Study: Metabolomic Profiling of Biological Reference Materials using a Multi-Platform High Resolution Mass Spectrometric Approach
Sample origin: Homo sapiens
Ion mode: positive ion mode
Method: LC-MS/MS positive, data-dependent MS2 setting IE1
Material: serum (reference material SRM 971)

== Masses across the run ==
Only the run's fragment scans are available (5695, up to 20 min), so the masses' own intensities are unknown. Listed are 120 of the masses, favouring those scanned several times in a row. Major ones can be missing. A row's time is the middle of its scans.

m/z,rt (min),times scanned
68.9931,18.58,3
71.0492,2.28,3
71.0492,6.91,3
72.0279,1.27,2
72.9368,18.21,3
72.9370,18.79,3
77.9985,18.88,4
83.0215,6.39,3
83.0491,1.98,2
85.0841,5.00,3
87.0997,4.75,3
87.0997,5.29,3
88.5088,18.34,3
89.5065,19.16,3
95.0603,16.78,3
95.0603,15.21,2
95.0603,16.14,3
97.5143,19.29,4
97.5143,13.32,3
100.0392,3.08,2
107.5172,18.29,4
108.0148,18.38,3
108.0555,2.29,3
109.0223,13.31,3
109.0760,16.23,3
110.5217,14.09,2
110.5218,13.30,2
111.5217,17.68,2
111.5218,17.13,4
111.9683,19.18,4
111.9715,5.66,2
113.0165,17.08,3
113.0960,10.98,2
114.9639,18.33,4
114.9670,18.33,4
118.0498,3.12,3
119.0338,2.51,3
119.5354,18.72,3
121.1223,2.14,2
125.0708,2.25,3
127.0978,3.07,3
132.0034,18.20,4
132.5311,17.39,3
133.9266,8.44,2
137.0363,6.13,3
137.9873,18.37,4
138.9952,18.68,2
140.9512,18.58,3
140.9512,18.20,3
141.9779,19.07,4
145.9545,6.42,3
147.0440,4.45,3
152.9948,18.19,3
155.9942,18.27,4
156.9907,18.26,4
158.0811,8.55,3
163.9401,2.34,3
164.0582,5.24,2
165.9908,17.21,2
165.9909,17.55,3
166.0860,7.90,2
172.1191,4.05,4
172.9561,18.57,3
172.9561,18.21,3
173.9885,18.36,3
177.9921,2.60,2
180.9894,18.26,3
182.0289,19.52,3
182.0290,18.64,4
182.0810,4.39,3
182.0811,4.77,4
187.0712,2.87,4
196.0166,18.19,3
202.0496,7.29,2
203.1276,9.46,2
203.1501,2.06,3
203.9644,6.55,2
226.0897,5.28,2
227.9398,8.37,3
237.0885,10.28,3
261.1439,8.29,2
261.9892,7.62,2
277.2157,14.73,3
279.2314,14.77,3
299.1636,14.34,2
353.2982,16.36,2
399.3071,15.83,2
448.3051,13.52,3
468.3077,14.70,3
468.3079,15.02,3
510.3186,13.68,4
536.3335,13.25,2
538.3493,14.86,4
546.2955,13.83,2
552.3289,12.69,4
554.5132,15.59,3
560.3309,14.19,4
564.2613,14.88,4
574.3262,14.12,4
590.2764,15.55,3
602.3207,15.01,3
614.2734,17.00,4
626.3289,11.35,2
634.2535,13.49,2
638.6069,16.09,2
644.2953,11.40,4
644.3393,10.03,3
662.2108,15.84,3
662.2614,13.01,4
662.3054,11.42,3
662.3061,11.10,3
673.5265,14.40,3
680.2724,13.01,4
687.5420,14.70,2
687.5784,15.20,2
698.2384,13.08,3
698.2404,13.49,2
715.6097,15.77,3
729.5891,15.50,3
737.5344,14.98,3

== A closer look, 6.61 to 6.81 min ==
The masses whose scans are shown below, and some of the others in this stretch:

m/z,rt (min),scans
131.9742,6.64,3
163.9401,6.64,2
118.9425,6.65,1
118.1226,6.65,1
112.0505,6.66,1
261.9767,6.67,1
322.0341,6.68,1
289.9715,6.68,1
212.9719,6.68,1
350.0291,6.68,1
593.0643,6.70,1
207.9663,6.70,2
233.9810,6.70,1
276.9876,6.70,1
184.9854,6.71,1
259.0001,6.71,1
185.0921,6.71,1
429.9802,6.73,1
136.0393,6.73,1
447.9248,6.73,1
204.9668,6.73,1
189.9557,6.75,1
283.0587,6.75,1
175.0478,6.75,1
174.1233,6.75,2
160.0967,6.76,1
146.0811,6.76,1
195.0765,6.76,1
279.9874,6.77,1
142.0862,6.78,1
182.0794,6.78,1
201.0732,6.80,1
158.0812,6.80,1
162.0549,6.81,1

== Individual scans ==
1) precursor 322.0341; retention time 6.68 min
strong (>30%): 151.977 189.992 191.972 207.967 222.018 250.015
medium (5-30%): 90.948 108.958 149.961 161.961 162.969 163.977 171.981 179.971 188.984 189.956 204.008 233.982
Likely inorganic or metal-containing ion. Estimated probability 0.65.

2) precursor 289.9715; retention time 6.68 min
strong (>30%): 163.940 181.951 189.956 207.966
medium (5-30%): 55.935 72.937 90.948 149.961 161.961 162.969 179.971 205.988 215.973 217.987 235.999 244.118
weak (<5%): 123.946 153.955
Likely inorganic or metal-containing ion. Estimated probability 0.80.

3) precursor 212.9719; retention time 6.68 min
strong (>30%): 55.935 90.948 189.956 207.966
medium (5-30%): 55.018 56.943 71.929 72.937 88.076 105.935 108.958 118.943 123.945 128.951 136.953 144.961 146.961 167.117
Likely inorganic or metal-containing ion. Estimated probability 0.80.

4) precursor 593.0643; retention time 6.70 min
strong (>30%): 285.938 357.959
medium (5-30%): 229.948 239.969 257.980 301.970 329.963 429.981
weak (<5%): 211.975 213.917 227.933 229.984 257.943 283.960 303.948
Likely inorganic or metal-containing ion. Estimated probability 0.80.

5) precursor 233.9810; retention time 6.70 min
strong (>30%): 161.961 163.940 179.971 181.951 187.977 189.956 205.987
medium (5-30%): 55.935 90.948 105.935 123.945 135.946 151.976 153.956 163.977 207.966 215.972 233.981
Likely inorganic or metal-containing ion. Estimated probability 0.65.

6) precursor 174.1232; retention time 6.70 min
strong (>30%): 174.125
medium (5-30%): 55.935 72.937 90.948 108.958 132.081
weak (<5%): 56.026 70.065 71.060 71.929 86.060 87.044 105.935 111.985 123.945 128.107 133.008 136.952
Best ion formula, uncertain: C7H16N3O2+. A better scan would help confirm this.

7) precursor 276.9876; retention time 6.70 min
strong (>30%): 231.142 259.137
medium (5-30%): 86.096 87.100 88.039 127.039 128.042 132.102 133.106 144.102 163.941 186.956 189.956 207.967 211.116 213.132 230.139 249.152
Not annotated.

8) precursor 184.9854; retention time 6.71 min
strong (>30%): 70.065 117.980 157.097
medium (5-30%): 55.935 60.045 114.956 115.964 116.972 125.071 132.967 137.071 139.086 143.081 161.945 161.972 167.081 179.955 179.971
Likely inorganic or metal-containing ion. Estimated probability 0.80.

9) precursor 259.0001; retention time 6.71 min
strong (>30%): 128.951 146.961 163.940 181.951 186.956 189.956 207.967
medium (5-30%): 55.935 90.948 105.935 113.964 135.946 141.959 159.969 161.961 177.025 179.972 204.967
Likely inorganic or metal-containing ion. Estimated probability 0.80.

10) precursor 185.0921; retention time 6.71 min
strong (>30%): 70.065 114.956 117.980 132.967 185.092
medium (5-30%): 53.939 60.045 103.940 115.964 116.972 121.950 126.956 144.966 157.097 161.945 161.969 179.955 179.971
Best ion formula, uncertain: C8H13N2O3+. Much of the strong signal is not assigned to this ion.

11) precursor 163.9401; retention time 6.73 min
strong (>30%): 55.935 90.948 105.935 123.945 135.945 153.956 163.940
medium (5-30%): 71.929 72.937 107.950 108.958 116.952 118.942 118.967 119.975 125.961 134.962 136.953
Likely inorganic or metal-containing ion. Estimated probability 0.80.

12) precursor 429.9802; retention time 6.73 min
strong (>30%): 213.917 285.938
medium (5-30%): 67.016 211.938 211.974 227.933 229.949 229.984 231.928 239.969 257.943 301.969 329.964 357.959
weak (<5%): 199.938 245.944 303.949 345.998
Likely inorganic or metal-containing ion. Estimated probability 0.80.

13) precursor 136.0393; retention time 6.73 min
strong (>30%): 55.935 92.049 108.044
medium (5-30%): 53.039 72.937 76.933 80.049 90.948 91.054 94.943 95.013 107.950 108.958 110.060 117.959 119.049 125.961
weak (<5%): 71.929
The ion is C7H6NO2+.

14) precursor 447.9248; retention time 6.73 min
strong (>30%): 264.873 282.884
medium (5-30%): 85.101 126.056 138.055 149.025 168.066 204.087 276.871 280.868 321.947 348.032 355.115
Fragments with one fitting formula: 168.066 C8H10NO3+, 138.055 C7H8NO2+, 85.101 C6H13+.

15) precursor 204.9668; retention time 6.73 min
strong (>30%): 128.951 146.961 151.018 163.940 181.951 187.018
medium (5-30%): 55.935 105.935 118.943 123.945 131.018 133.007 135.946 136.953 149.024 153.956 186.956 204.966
Likely inorganic or metal-containing ion. Estimated probability 0.80.

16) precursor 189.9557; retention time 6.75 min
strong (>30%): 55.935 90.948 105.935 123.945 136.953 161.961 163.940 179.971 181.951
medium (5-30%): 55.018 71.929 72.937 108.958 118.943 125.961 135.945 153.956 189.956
Likely inorganic or metal-containing ion. Estimated probability 0.80.

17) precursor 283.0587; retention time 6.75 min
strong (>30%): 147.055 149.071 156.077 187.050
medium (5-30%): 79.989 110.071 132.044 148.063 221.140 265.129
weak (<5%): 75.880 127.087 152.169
Fragments with one fitting formula: 156.077 C6H10N3O2+, 110.071 C5H8N3+. Commonly read as 110.071 (histidine immonium), though other structures fit. Tentative formulas, best first: C11H12ClN4O3+, score 0.30.

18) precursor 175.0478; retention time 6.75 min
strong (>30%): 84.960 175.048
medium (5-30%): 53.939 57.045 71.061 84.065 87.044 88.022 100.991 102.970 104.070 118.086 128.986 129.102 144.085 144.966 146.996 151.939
Best ion formula, uncertain: C7H8N2NaO2+. This ion alone may not settle the call.

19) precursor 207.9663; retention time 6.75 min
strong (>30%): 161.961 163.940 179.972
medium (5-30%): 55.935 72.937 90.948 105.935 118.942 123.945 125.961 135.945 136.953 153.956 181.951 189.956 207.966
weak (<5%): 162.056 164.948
Likely inorganic or metal-containing ion. Estimated probability 0.80.

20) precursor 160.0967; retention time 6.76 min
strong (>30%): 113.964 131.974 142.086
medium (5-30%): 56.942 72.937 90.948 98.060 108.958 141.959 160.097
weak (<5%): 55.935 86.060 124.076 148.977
The ion is C7H14NO3+. A better scan would help confirm this. Much of the strong signal is not assigned to this ion.

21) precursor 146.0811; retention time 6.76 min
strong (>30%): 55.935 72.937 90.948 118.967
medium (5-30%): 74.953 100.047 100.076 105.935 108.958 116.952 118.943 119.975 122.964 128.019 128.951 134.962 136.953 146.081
Best ion formula, uncertain: C6H12NO3+. Much of the strong signal is not assigned to this ion.

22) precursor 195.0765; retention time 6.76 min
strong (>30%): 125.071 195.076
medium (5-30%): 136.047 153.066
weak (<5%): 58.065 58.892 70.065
[M+H-H2O]+ of C9H12N2O4; a weak lead is O=C(O)CC1NC(=O)C2CCCN2C1=O or something close to it. Estimated probability 0.58.
Peak formulas, by exact mass:
  195.076 C9H11N2O3+ (precursor)
  153.066 C7H9N2O2+
  125.071 C6H9N2O+
  70.065 C4H8N+
  58.065 C3H8N+

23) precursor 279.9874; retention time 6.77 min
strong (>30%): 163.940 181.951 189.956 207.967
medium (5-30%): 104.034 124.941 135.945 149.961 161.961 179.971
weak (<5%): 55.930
Likely inorganic or metal-containing ion. Estimated probability 0.80.

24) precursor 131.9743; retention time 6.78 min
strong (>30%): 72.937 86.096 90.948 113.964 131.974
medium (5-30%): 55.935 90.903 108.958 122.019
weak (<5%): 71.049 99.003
Likely iron adduct ion: FeC2H6NO2+. Estimated probability 0.97.

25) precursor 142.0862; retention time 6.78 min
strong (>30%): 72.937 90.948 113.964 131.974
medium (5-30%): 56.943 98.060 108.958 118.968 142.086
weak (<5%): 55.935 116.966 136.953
The ion is C7H12NO2+. A better scan would help confirm this. Much of the strong signal is not assigned to this ion.

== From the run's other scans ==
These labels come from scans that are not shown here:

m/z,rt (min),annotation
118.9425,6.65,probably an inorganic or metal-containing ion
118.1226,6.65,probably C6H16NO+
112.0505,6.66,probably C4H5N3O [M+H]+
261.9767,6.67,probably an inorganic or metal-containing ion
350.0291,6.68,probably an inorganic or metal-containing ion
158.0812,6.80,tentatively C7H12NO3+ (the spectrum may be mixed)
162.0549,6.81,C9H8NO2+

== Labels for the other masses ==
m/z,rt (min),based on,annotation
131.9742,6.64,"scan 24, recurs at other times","probably an iron adduct ion (perhaps background, or a peak's tail)"
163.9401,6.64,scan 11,probably an inorganic or metal-containing ion
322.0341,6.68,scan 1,probably an inorganic or metal-containing ion
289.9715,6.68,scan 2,probably an inorganic or metal-containing ion
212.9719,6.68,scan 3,probably an inorganic or metal-containing ion
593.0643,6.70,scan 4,probably an inorganic or metal-containing ion
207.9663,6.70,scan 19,probably an inorganic or metal-containing ion
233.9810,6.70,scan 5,probably an inorganic or metal-containing ion
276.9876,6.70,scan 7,unknown
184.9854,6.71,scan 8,probably an inorganic or metal-containing ion
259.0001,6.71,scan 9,probably an inorganic or metal-containing ion
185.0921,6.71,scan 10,tentatively C8H13N2O3+ (the spectrum may be mixed)
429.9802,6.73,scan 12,probably an inorganic or metal-containing ion
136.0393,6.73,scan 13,probably C7H6NO2+
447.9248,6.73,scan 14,unknown
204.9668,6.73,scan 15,probably an inorganic or metal-containing ion
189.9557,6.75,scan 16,probably an inorganic or metal-containing ion
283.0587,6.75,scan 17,unknown
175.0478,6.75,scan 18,tentatively C7H8N2NaO2+
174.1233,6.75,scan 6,tentatively C7H16N3O2+
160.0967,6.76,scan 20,probably C7H14NO3+ (the spectrum may be mixed)
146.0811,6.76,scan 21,tentatively C6H12NO3+ (the spectrum may be mixed)
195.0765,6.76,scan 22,"tentatively O=C(O)CC1NC(=O)C2CCCN2C1=O or an isomer, C9H12N2O4 [M+H-H2O]+"
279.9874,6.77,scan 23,probably an inorganic or metal-containing ion
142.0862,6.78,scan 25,probably C7H12NO2+ (the spectrum may be mixed)
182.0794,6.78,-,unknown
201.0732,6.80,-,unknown